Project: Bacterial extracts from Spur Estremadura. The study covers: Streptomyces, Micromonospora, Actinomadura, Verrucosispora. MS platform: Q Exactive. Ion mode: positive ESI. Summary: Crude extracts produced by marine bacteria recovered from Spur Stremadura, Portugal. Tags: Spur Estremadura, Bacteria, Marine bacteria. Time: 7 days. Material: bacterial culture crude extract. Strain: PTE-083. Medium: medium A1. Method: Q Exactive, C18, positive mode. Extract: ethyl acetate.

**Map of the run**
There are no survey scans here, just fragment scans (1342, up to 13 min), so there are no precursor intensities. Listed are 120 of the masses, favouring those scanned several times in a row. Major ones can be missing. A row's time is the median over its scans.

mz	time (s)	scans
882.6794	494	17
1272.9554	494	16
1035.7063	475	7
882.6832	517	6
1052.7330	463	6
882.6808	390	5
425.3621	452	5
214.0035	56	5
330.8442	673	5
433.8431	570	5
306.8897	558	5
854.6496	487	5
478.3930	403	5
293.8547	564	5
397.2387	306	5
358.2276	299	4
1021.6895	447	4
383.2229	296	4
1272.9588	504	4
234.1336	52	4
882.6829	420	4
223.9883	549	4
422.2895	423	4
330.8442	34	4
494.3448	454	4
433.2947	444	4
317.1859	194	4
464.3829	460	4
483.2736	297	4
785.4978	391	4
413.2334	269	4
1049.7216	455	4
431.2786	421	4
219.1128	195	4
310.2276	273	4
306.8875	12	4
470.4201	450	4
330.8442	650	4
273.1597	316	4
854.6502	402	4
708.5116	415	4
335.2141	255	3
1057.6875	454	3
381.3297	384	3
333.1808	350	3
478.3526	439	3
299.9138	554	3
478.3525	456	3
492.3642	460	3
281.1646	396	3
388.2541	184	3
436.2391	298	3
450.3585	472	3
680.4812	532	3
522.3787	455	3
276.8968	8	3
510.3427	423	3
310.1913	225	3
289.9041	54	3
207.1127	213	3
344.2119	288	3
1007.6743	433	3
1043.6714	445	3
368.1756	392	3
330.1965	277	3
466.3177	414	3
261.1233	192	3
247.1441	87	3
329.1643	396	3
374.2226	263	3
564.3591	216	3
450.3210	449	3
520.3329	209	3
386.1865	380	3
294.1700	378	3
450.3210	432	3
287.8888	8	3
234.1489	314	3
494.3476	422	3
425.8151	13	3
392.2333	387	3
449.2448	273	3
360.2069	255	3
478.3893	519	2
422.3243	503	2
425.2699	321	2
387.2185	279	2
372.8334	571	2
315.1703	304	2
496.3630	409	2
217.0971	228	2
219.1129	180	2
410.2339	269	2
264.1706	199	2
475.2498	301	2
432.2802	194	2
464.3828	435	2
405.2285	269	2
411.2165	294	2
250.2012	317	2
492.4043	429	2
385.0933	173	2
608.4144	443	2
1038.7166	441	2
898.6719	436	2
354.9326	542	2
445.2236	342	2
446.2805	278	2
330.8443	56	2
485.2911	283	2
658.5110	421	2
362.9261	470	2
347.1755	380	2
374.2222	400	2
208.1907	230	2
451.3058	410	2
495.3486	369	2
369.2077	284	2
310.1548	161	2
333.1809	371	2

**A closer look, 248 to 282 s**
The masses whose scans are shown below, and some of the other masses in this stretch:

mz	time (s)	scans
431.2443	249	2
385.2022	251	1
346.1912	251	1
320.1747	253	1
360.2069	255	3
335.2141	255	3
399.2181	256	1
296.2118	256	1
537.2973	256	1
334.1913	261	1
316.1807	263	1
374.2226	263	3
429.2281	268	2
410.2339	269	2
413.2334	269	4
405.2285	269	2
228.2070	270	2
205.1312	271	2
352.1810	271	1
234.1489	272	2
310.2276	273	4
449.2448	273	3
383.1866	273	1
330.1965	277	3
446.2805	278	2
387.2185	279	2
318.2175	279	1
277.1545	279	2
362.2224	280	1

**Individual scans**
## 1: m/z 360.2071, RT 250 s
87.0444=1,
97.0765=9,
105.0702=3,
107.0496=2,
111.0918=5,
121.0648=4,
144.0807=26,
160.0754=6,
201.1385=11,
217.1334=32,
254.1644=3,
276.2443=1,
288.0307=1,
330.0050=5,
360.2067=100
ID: Ion formula C23H26N3O+; adduct and structure open. Estimated probability 0.98.
Peak assignments:
- 97.0765: C5H9N2+
- 105.0702: C8H9+
- 107.0496: C7H7O+
- 111.0918: C6H11N2+
- 121.0648: C8H9O+
- 144.0807: C10H10N+
- 160.0754: C10H10NO+
- 201.1385: C13H17N2+ loss of C10H9NO
- 217.1334: C13H17N2O+ loss of C10H9N
- 254.1644: C16H20N3+ loss of C7H6O
- 360.2067: precursor

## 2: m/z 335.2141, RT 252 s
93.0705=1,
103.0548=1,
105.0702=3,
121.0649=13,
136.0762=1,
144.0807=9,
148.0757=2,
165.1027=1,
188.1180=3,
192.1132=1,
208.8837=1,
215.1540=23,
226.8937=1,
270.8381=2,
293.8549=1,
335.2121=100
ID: C22H27N2O+; most likely C22H26N2O as [M+H]+. No structure assigned. Estimated probability 0.73.
Peak assignments:
- 93.0705: C7H9+
- 105.0702: C8H9+
- 121.0649: C8H9O+
- 136.0762: C8H10NO+ loss of C14H17N
- 144.0807: C10H10N+ loss of C12H17NO
- 148.0757: C9H10NO+ loss of C13H17N
- 215.1540: C14H19N2+ loss of C8H8O
- 335.2121: precursor

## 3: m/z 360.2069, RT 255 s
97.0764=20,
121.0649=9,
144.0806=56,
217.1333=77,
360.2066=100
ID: Ion formula C23H26N3O+; adduct and structure open. Estimated probability 0.98.
Peak assignments:
- 97.0764: C5H9N2+
- 121.0649: C8H9O+
- 144.0806: C10H10N+
- 217.1333: C13H17N2O+ loss of C10H9N
- 360.2066: precursor

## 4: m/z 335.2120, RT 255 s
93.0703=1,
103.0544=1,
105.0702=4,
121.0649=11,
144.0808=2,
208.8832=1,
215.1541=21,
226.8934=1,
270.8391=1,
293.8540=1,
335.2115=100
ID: C22H27N2O+; most likely C22H26N2O as [M+H]+. No structure assigned. Estimated probability 0.76.
Peak assignments:
- 93.0703: C7H9+
- 105.0702: C8H9+
- 121.0649: C8H9O+
- 144.0808: C10H10N+ loss of C12H17NO
- 215.1541: C14H19N2+ loss of C8H8O
- 335.2115: precursor

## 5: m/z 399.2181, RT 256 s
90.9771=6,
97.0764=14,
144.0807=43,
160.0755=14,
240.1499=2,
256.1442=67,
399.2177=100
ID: C25H27N4O+; most likely C25H26N4O as [M+H]+. No structure assigned. Estimated probability 0.76.
Possible structures for C25H26N4O [M+H]+ (probability):
- C=C(C)C(O)c1cc(Nc2ccc(NCCc3c[nH]c4ccccc34)cc2)ccn1, p=0.12
- O=C(NCCCc1ccccc1)c1cc(NCCc2c[nH]c3ccccc23)ccn1, p=0.04
- other, p=0.84
Peak assignments:
- 97.0764: C5H9N2+
- 144.0807: C10H10N+
- 160.0755: C10H10NO+
- 256.1442: C15H18N3O+ loss of C10H9N
- 399.2177: precursor

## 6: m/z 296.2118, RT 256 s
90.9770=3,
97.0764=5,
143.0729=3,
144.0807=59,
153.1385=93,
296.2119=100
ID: C19H26N3+ fits the precursor's mass; [M+H]+ of C19H25N3. Structure not assigned.
Peak assignments:
- 97.0764: C5H9N2+ loss of C14H17N
- 144.0807: C10H10N+ loss of C9H16N2
- 153.1385: C9H17N2+ loss of C10H9N
- 296.2119: precursor

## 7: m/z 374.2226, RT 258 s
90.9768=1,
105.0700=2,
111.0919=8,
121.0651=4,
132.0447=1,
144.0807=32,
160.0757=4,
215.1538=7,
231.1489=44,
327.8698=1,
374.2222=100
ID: Ion formula C24H28N3O+; adduct and structure open. Estimated probability 0.98. Class: Indoles and derivatives.
Peak assignments:
- 111.0919: C6H11N2+
- 121.0651: C8H9O+
- 144.0807: C10H10N+
- 160.0757: C10H10NO+
- 215.1538: C14H19N2+ loss of C10H9NO
- 231.1489: C14H19N2O+ loss of C10H9N
- 374.2222: precursor

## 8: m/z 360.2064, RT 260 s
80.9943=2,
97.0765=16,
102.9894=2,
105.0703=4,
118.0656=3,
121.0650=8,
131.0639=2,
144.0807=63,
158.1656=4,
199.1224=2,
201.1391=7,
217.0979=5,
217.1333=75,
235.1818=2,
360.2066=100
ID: Ion formula C23H26N3O+; adduct and structure open. Estimated probability 0.98.
Peak assignments:
- 97.0765: C5H9N2+
- 105.0703: C8H9+
- 121.0650: C8H9O+
- 144.0807: C10H10N+
- 201.1391: C13H17N2+ loss of C10H9NO
- 217.1333: C13H17N2O+ loss of C10H9N
- 360.2066: precursor

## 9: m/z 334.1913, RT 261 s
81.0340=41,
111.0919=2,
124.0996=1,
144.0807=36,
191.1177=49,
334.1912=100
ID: Best ion formula, uncertain: C21H24N3O+. Estimated probability 0.79.
Peak assignments:
- 81.0340: C5H5O+
- 111.0919: C6H11N2+
- 144.0807: C10H10N+ loss of C11H14N2O
- 191.1177: C11H15N2O+ loss of C10H9N
- 334.1912: precursor

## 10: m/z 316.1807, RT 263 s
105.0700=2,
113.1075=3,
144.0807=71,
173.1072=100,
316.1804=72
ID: Ion formula C21H22N3+; adduct and structure open. Estimated probability 0.99. Class: Quinolines and derivatives.
Peak assignments:
- 144.0807: C10H10N+ loss of C11H12N2
- 173.1072: C11H13N2+ loss of C10H9N
- 316.1804: precursor

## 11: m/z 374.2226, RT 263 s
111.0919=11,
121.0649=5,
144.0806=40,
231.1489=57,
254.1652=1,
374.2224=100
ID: Ion formula C24H28N3O+; adduct and structure open. Estimated probability 0.98. Class: Indoles and derivatives.
Peak assignments:
- 111.0919: C6H11N2+
- 121.0649: C8H9O+
- 144.0806: C10H10N+
- 231.1489: C14H19N2O+ loss of C10H9N
- 374.2224: precursor

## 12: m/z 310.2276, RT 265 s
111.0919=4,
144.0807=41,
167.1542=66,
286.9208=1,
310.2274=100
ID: Ion formula C20H28N3+; adduct and structure open. Estimated probability 0.98. Class: Indoles and derivatives.
Peak assignments:
- 111.0919: C6H11N2+ loss of C14H17N
- 144.0807: C10H10N+ loss of C10H18N2
- 167.1542: C10H19N2+ loss of C10H9N
- 310.2274: precursor

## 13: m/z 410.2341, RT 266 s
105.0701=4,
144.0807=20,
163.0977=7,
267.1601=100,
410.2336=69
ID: C26H28N5+; most likely C26H27N5 as [M+H]+. No structure assigned. Estimated probability 0.82. Class: Indoles and derivatives.
Peak assignments:
- 144.0807: C10H10N+
- 163.0977: C8H11N4+
- 267.1601: C16H19N4+ loss of C10H9N
- 410.2336: precursor

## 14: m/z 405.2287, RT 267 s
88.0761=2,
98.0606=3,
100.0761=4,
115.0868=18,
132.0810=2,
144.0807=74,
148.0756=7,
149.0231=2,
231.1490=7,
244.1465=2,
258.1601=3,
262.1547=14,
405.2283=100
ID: C24H29N4O2+; most likely C24H28N4O2 as [M+H]+. No structure assigned. Estimated probability 0.92.
Peak assignments:
- 100.0761: C5H10NO+
- 115.0868: C5H11N2O+
- 144.0807: C10H10N+
- 148.0756: C9H10NO+
- 231.1490: C14H19N2O+ loss of C10H10N2O
- 262.1547: C14H20N3O2+ loss of C10H9N
- 405.2283: precursor

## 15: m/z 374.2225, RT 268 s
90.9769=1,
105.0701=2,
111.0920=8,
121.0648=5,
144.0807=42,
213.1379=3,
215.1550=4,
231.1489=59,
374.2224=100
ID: Ion formula C24H28N3O+; adduct and structure open. Estimated probability 0.98. Class: Indoles and derivatives.
Peak assignments:
- 111.0920: C6H11N2+
- 121.0648: C8H9O+
- 144.0807: C10H10N+
- 213.1379: C14H17N2+ loss of C10H11NO
- 215.1550: C14H19N2+ loss of C10H9NO
- 231.1489: C14H19N2O+ loss of C10H9N
- 374.2224: precursor

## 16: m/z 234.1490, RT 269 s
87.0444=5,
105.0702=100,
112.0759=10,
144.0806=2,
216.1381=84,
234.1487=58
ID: Ion formula C14H20NO2+; adduct and structure open. Estimated probability 1.00.
Peak assignments:
- 87.0444: C4H7O2+ loss of C10H13N
- 105.0702: C8H9+ loss of C6H11NO2
- 112.0759: C6H10NO+ loss of C8H10O
- 216.1381: C14H18NO+ loss of H2O
- 234.1487: precursor

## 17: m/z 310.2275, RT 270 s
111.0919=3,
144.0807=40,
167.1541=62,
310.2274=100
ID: Ion formula C20H28N3+; adduct and structure open. Estimated probability 0.98. Class: Indoles and derivatives.
Peak assignments:
- 111.0919: C6H11N2+ loss of C14H17N
- 144.0807: C10H10N+ loss of C10H18N2
- 167.1541: C10H19N2+ loss of C10H9N
- 310.2274: precursor

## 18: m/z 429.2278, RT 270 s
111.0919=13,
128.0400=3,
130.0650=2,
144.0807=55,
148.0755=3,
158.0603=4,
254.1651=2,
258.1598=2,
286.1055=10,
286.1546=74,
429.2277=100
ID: C26H29N4O2+; most likely C26H28N4O2 as [M+H]+. No structure assigned. Estimated probability 0.81.
Peak assignments:
- 111.0919: C6H11N2+
- 144.0807: C10H10N+
- 148.0755: C9H10NO+
- 158.0603: C10H8NO+
- 286.1546: C16H20N3O2+ loss of C10H9N
- 429.2277: precursor

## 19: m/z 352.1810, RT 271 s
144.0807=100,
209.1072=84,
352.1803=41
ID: C24H22N3+; most likely C24H21N3 as [M+H]+. No structure assigned. Estimated probability 0.81.
Possible structures for C24H21N3 [M+H]+ (probability):
- N-[2-(1H-indol-3-yl)ethyl]-4-methylacridin-9-amine, Cc1cccc2c(NCCc3c[nH]c4ccccc34)c3ccccc3nc12, p=0.46
- 1-[3-(2-methylphenyl)phenyl]-2-naphthalen-1-ylguanidine, Cc1ccccc1-c1cccc(NC(N)=Nc2cccc3ccccc23)c1, p=0.04
- other, p=0.50
Peak assignments:
- 144.0807: C10H10N+
- 209.1072: C14H13N2+ loss of C10H9N
- 352.1803: precursor

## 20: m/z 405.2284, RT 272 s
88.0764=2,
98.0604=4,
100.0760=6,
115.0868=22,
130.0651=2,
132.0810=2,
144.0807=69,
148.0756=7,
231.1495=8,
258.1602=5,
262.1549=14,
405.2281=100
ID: C24H29N4O2+; most likely C24H28N4O2 as [M+H]+. No structure assigned. Estimated probability 0.92.
Peak assignments:
- 98.0604: C5H8NO+
- 100.0760: C5H10NO+
- 115.0868: C5H11N2O+
- 144.0807: C10H10N+
- 148.0756: C9H10NO+
- 231.1495: C14H19N2O+ loss of C10H10N2O
- 258.1602: C15H20N3O+ loss of C9H9NO
- 262.1549: C14H20N3O2+ loss of C10H9N
- 405.2281: precursor

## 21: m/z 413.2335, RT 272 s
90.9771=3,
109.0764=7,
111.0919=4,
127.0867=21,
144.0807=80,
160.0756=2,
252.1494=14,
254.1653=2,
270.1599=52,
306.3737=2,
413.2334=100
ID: C26H29N4O+; most likely C26H28N4O as [M+H]+. No structure assigned. Estimated probability 0.73.
Peak assignments:
- 109.0764: C6H9N2+
- 111.0919: C6H11N2+
- 127.0867: C6H11N2O+
- 144.0807: C10H10N+
- 252.1494: C16H18N3+ loss of C10H11NO
- 270.1599: C16H20N3O+ loss of C10H9N
- 413.2334: precursor

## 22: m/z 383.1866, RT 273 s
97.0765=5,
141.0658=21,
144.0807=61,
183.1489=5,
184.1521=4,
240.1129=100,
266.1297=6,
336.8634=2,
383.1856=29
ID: Low-mass fragments fit 144.0807 C10H10N+, 141.0658 C6H9N2O2+. Formula candidates: C16H27N6O3S+, score 0.08.

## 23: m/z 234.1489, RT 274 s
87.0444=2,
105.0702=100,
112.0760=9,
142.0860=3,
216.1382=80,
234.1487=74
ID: Ion formula C14H20NO2+; adduct and structure open. Estimated probability 1.00.
Peak assignments:
- 105.0702: C8H9+ loss of C6H11NO2
- 112.0760: C6H10NO+ loss of C8H10O
- 216.1382: C14H18NO+ loss of H2O
- 234.1487: precursor

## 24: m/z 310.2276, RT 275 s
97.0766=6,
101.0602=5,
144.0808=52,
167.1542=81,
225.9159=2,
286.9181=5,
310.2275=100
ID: Ion formula C20H28N3+; adduct and structure open. Estimated probability 0.98. Class: Indoles and derivatives.
Peak assignments:
- 97.0766: C5H9N2+
- 144.0808: C10H10N+ loss of C10H18N2
- 167.1542: C10H19N2+ loss of C10H9N
- 310.2275: precursor

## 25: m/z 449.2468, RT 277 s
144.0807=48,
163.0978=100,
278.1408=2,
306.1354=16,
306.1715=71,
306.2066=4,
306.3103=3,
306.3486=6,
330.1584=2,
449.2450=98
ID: Best ion formula, uncertain: C28H29N6+. Estimated probability 0.67.
Possible structures for C28H28N6 [M+H]+ (probability):
- CCC(C)c1cnc2c(NCCc3c[nH]c4ccccc34)cc(-c3cnc4ccccn34)cn12, p=0.15
- CN(Cc1cnc(CN(C)Cc2ccc3ccccc3n2)cn1)Cc1ccc2ccccc2n1, p=0.04
- other, p=0.81
Peak assignments:
- 144.0807: C10H10N+
- 163.0978: C8H11N4+
- 306.1715: C18H20N5+ loss of C10H9N
- 449.2450: precursor

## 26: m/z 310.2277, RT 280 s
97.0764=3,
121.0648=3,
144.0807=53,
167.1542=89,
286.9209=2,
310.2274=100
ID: Ion formula C20H28N3+; adduct and structure open. Estimated probability 0.98. Class: Indoles and derivatives.
Peak assignments:
- 144.0807: C10H10N+ loss of C10H18N2
- 167.1542: C10H19N2+ loss of C10H9N
- 310.2274: precursor

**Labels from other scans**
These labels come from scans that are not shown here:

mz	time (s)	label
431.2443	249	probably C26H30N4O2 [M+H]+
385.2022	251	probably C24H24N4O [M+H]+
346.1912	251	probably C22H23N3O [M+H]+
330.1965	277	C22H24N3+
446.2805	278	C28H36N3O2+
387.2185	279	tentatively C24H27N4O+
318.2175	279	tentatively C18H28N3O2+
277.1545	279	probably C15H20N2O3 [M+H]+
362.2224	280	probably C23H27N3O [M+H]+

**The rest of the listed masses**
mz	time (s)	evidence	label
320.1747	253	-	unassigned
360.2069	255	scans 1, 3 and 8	C23H26N3O+
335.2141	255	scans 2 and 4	probably C22H26N2O [M+H]+
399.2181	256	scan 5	probably C25H26N4O [M+H]+
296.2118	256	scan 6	probably C19H25N3 [M+H]+
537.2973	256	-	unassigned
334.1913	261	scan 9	tentatively C21H24N3O+
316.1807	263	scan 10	C21H22N3+
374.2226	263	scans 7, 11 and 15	C24H28N3O+
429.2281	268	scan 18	probably C26H28N4O2 [M+H]+
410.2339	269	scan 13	probably C26H27N5 [M+H]+
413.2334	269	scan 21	probably C26H28N4O [M+H]+
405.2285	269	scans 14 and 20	probably C24H28N4O2 [M+H]+
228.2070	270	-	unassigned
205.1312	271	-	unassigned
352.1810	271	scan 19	probably C24H21N3 [M+H]+
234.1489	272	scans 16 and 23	C14H20NO2+
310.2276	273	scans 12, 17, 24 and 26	C20H28N3+
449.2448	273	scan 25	tentatively C28H29N6+
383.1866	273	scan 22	unassigned